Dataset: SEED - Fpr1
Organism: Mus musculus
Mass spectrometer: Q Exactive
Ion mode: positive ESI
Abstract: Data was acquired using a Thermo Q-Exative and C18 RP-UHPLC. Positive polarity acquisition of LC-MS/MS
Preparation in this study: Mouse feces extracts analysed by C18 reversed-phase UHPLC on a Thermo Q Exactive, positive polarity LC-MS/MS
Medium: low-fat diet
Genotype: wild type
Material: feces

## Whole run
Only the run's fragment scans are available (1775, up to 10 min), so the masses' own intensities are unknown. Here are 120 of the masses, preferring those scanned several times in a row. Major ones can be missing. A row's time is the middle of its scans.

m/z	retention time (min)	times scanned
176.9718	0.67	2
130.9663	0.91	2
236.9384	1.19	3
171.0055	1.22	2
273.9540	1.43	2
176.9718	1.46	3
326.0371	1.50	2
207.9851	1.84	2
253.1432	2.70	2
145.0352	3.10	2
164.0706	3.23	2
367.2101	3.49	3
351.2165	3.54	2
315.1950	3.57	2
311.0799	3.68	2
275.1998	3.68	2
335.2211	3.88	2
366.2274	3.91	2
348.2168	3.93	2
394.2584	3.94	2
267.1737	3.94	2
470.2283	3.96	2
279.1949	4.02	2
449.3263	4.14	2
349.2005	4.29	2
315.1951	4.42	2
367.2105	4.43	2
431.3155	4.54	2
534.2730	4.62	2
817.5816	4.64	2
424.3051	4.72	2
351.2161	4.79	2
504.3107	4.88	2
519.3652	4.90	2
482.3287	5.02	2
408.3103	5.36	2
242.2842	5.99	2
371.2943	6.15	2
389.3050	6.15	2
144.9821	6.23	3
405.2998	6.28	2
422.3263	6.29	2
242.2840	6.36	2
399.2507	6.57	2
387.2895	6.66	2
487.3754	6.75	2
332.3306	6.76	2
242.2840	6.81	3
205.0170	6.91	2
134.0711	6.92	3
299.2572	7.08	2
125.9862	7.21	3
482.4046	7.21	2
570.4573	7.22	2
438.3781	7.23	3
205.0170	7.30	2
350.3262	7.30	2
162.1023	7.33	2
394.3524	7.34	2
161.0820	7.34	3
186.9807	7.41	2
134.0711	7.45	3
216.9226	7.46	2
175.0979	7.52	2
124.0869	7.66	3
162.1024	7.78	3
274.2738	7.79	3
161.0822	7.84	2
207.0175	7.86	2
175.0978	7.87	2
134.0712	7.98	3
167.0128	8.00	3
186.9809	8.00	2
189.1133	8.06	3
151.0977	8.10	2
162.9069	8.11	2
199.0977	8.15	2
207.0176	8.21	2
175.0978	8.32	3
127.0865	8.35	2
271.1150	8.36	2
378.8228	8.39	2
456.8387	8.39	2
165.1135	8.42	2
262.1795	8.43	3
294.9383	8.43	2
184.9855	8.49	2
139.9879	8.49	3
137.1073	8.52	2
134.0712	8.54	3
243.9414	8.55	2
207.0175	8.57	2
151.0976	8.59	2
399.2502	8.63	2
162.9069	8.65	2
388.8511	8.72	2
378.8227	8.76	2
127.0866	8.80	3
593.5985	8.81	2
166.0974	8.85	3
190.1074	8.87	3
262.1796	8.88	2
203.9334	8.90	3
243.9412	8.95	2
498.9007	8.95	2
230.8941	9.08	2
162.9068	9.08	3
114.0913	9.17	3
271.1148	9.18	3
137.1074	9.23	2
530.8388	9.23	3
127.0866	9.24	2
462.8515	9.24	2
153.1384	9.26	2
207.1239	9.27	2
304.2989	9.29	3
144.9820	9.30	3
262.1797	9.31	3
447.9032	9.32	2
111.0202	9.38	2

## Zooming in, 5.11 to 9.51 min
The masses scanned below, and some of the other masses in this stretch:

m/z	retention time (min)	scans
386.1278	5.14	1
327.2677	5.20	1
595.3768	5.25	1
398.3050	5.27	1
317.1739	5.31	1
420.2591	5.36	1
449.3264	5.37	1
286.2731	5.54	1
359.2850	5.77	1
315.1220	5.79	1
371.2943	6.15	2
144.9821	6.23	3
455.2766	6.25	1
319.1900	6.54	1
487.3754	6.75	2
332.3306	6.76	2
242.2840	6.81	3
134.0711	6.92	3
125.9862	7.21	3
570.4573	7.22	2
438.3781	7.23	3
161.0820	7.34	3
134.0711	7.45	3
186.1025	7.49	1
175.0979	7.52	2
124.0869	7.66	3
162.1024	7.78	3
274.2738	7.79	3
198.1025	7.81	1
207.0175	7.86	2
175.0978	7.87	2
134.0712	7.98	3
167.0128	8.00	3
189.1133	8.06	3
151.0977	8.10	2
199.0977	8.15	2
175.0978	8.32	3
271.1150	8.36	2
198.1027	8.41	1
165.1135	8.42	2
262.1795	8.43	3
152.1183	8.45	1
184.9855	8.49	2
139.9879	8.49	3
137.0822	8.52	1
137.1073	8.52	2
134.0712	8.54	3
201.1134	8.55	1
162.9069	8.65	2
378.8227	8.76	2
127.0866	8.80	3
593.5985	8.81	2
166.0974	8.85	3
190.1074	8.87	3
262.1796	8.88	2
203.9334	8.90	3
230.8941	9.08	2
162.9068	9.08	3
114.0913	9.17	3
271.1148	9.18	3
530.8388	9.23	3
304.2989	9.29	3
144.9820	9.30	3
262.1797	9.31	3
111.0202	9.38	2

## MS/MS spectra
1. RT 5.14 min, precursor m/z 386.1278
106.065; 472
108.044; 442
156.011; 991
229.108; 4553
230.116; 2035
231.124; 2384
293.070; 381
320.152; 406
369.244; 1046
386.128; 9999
C18H20N5O3S+; most likely C18H19N5O3S as [M+H]+. No structure assigned. Likely class: Benzene and substituted derivatives.
Peak formulas, by exact mass:
- 106.065: C7H8N+
- 108.044: C6H6NO+
- 156.011: C6H6NO2S+
- 229.108: C12H13N4O+
- 230.116: C12H14N4O+•
- 231.124: C12H15N4O+
- 293.070: C12H13N4O3S+ loss of C6H7N
- 386.128: C18H20N5O3S+ precursor

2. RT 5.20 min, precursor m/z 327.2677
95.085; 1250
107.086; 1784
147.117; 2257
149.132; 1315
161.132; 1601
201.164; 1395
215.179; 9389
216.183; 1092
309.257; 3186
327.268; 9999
Ion formula C23H35O+; adduct and structure open. Likely class: Steroids and steroid derivatives.
Peak formulas, by exact mass:
- 95.085: C7H11+
- 107.086: C8H11+
- 147.117: C11H15+
- 149.132: C11H17+
- 161.132: C12H17+
- 201.164: C15H21+
- 215.179: C16H23+
- 309.257: C23H33+ loss of H2O
- 327.268: C23H35O+ precursor

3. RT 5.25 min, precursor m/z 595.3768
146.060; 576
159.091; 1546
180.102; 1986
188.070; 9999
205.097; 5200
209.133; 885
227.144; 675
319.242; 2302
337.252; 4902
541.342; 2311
Likely Trp-CA, CC(CCC(=O)NC(Cc1c[nH]c2ccccc12)C(=O)O)C1CCC2C3C(O)CC4CC(O)CCC4(C)C3CC(O)C12C or a close isomer (C35H50N2O6, [M+H]+). Likely class: Steroids and steroid derivatives.
Possible structures for C35H50N2O6 [M+H]+ (probability):
- Trp-CA, CC(CCC(=O)NC(Cc1c[nH]c2ccccc12)C(=O)O)C1CCC2C3C(O)CC4CC(O)CCC4(C)C3CC(O)C12C 0.21
- not listed 0.79
Peak formulas, by exact mass:
- 146.060: C9H8NO+
- 159.091: C10H11N2+
- 180.102: C10H14NO2+
- 188.070: C11H10NO2+
- 205.097: C11H13N2O2+
- 209.133: C16H17+
- 319.242: C24H31+
- 337.252: C24H33O+
- 541.342: C35H45N2O3+ loss of 3 H2O

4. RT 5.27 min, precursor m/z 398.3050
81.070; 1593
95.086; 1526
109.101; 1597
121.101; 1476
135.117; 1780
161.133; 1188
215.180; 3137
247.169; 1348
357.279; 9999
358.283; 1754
Ion formula probably C26H40NO2+.
Peak formulas, by exact mass:
- 81.070: C6H9+
- 95.086: C7H11+
- 109.101: C8H13+
- 121.101: C9H13+
- 135.117: C10H15+
- 161.133: C12H17+
- 215.180: C16H23+
- 247.169: C16H23O2+
- 357.279: C24H37O2+ loss of C2H3N

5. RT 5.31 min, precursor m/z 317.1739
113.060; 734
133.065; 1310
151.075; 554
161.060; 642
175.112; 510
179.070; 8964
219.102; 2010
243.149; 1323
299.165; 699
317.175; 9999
C19H25O4+; most likely C19H24O4 as [M+H]+. No structure assigned.
Peak formulas, by exact mass:
- 113.060: C6H9O2+
- 133.065: C9H9O+
- 151.075: C9H11O2+
- 161.060: C10H9O2+
- 175.112: C12H15O+
- 179.070: C10H11O3+
- 219.102: C13H15O3+ loss of C6H10O
- 299.165: C19H23O3+ loss of H2O
- 317.175: C19H25O4+ precursor

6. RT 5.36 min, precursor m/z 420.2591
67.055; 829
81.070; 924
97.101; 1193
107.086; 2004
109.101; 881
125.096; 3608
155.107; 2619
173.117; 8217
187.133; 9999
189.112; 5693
C20H38NO8+; most likely C20H34O8 as [M+NH4]+. No structure assigned.
Peak formulas, by exact mass:
- 67.055: C5H7+
- 81.070: C6H9+
- 97.101: C7H13+
- 107.086: C8H11+
- 109.101: C8H13+
- 125.096: C8H13O+
- 155.107: C9H15O2+
- 173.117: C9H17O3+
- 187.133: C10H19O3+
- 189.112: C9H17O4+

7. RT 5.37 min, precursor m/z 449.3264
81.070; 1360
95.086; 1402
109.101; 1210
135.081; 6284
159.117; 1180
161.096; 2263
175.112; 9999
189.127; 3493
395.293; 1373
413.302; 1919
Ion formula probably C27H45O5+.
Peak formulas, by exact mass:
- 81.070: C6H9+
- 95.086: C7H11+
- 109.101: C8H13+
- 135.081: C9H11O+
- 159.117: C12H15+
- 161.096: C11H13O+
- 175.112: C12H15O+
- 189.127: C13H17O+

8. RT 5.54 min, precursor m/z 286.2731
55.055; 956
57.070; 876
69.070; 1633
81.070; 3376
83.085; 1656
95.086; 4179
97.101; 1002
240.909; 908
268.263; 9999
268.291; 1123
C17H36NO2+; most likely C17H35NO2 as [M+H]+. No structure assigned.
Peak formulas, by exact mass:
- 55.055: C4H7+
- 57.070: C4H9+
- 69.070: C5H9+
- 81.070: C6H9+
- 83.085: C6H11+
- 95.086: C7H11+
- 97.101: C7H13+
- 268.263: C17H34NO+ loss of H2O

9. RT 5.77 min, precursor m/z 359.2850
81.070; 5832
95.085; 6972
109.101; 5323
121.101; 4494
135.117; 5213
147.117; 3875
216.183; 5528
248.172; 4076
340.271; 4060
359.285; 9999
Low-mass fragments fit 147.117 C11H15+, 135.117 C10H15+, 121.101 C9H13+, 109.101 C8H13+, 95.085 C7H11+, 81.070 C6H9+. No formula scored well. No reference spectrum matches.

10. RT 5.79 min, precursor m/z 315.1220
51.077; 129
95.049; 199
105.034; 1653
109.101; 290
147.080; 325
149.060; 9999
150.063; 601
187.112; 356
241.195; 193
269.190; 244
Likely Diethylene glycol dibenzoate, O=C(OCCOCCOC(=O)c1ccccc1)c1ccccc1 or a close isomer (C18H18O5, [M+H]+).
Possible structures for C18H18O5 [M+H]+ (probability):
- Diethylene glycol dibenzoate, O=C(OCCOCCOC(=O)c1ccccc1)c1ccccc1 0.42
- not listed 0.58
Peak formulas, by exact mass:
- 105.034: C7H5O+
- 149.060: C9H9O2+

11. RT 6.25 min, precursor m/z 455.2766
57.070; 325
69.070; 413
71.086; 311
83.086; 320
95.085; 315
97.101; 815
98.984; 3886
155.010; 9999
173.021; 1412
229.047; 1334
A weak lead: LPG O-15:1, C21H43O8P, [M+H]+.
Peak formulas, by exact mass:
- 69.070: C5H9+
- 97.101: C7H13+
- 98.984: H4O4P+
- 155.010: C3H8O5P+
- 173.021: C3H10O6P+
- 229.047: C6H14O7P+

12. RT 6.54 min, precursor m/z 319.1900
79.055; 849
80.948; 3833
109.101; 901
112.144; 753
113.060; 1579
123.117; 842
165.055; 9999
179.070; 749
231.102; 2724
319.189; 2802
C19H27O4+; most likely C19H26O4 as [M+H]+. No structure assigned.
Possible structures for C19H26O4 [M+H]+ (probability):
- CC(C)=CCCC(C)=CCOCc1cc(C)c(O)c(O)c1C=O 0.10
- CC(C)=CCCC(C)=CCOC(=O)c1c(C)cc(O)c(C)c1O 0.06
- CC(C)=CCCC(C)=CCOC(=O)c1cc(C)c(O)c(C)c1O 0.05
- not listed 0.79
Peak formulas, by exact mass:
- 79.055: C6H7+
- 109.101: C8H13+
- 113.060: C6H9O2+
- 123.117: C9H15+
- 165.055: C9H9O3+
- 179.070: C10H11O3+
- 231.102: C14H15O3+ loss of C5H12O
- 319.189: C19H27O4+ precursor

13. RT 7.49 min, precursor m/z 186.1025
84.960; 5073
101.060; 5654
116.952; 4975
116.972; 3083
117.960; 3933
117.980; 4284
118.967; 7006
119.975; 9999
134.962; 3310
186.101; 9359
No formula scored well. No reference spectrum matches.

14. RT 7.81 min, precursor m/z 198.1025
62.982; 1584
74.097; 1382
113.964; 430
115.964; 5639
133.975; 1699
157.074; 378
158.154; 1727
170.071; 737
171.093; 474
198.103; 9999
Precursor loses C2H4 to 170.071. Low-mass fragments fit 170.071 C10H8N3+, 74.097 C4H12N+. No formula scored well. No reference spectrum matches.

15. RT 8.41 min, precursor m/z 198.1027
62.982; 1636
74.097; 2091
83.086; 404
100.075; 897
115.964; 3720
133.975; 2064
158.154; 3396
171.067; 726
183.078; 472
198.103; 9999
Low-mass fragments fit 83.086 C6H11+. No formula scored well. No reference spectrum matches.

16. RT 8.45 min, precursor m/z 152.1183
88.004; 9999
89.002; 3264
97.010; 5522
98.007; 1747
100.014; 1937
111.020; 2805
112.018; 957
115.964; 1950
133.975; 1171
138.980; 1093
Ion formula probably C8H14N3+. The call may need more than this one scan. Some main peaks are unassigned, so the spectrum may be mixed.

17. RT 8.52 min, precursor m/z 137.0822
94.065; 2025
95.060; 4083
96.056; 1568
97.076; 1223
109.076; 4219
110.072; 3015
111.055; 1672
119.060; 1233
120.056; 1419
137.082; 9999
Ion formula C6H9N4+; adduct and structure open.
Peak formulas, by exact mass:
- 95.060: C5H7N2+ loss of CH2N2
- 96.056: C4H6N3+ loss of C2H3N
- 97.076: C5H9N2+ loss of CN2
- 110.072: C5H8N3+ loss of HCN
- 120.056: C6H6N3+ loss of NH3
- 137.082: C6H9N4+ precursor

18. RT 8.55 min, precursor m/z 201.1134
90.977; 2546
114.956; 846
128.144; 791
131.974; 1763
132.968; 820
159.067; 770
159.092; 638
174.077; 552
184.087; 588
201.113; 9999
Ion formula probably C11H13N4+. The call may need more than this one scan.

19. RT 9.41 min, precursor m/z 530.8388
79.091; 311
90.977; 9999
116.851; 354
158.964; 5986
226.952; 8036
Probably not a sample metabolite as such: salt cluster ion, C5H9O12Cl2Na7K+.

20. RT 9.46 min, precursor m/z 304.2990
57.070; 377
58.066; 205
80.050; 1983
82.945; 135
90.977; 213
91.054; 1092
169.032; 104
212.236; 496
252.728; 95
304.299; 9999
[M]+ of C21H38N; a weak lead is Benzododecinium, CCCCCCCCCCCC[N+](C)(C)Cc1ccccc1 or something close to it.
Peak formulas, by exact mass:
- 57.070: C4H9+
- 58.066: C3H8N+
- 80.050: C5H6N+
- 91.054: C7H7+
- 212.236: C14H30N+ loss of C7H8
- 304.299: C21H38N+ precursor

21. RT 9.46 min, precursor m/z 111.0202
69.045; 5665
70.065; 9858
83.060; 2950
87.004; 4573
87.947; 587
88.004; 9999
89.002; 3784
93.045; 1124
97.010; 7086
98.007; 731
No formula scored well. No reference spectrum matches.

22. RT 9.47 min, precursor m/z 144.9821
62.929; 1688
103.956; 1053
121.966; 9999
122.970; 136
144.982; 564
Likely inorganic or metal-containing ion.

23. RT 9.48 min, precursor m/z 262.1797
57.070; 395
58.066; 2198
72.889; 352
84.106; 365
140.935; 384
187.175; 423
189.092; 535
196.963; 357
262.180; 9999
C16H24NO2+; most likely C16H23NO2 as [M+H]+. No structure assigned. This scan alone may not settle the call.
Possible structures for C16H25NO3 [M+H-H2O]+ (probability):
- Axomadol, COc1cccc(C2(O)CC(O)CCC2CN(C)C)c1 0.11
- not listed 0.89
Peak formulas, by exact mass:
- 57.070: C4H9+
- 58.066: C3H8N+
- 189.092: C12H13O2+ loss of C4H11N
- 262.180: C16H24NO2+ precursor

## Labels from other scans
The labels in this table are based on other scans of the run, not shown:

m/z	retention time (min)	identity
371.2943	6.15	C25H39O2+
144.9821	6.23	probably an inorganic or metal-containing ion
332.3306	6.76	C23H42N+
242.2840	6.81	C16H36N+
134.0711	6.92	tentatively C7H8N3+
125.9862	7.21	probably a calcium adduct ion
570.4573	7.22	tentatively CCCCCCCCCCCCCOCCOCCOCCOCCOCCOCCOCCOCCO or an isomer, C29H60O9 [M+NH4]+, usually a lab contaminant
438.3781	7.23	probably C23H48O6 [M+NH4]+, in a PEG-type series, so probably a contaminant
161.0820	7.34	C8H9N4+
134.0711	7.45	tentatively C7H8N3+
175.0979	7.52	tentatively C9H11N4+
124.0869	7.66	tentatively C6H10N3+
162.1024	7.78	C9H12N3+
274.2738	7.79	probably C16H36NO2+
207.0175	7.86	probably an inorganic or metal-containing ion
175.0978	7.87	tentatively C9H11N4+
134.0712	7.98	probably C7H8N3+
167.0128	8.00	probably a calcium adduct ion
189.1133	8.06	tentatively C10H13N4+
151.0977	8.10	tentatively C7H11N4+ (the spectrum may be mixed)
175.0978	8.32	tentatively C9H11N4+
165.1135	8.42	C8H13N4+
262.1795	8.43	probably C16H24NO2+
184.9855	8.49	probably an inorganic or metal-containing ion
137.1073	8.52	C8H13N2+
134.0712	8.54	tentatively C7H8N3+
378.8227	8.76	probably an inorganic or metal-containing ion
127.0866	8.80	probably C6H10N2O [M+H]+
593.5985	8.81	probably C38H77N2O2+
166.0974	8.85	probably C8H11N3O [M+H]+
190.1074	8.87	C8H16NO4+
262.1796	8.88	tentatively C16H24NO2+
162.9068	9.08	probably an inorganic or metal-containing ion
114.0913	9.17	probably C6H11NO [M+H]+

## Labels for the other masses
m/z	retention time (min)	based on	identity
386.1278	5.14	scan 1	probably C18H19N5O3S [M+H]+
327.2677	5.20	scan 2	C23H35O+
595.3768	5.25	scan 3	likely Trp-CA or an isomer, C35H50N2O6 [M+H]+
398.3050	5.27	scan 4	tentatively C26H40NO2+
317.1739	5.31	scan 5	probably C19H24O4 [M+H]+
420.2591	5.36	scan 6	probably C20H34O8 [M+NH4]+
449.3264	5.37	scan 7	tentatively C27H45O5+
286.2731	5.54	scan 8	probably C17H35NO2 [M+H]+
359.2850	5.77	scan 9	unknown
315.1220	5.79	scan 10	likely Diethylene glycol dibenzoate or an isomer, C18H18O5 [M+H]+, usually a lab contaminant
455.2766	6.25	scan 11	tentatively LPG O-15:1, C21H43O8P [M+H]+
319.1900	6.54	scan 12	probably C19H26O4 [M+H]+
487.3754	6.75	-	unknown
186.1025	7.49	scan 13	unknown
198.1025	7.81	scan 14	unknown
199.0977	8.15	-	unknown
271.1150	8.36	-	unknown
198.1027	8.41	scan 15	unknown
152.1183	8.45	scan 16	tentatively C8H14N3+ (the spectrum may be mixed)
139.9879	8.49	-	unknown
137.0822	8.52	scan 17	C6H9N4+
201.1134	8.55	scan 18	tentatively C11H13N4+
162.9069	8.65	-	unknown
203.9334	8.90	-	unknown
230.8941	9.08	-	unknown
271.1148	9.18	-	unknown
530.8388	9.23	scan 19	probably a salt cluster ion
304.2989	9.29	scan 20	tentatively Benzododecinium or an isomer, C21H38N [M]+, usually a lab contaminant
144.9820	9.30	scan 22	probably an inorganic or metal-containing ion
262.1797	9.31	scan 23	probably C16H23NO2 [M+H]+
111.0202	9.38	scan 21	unknown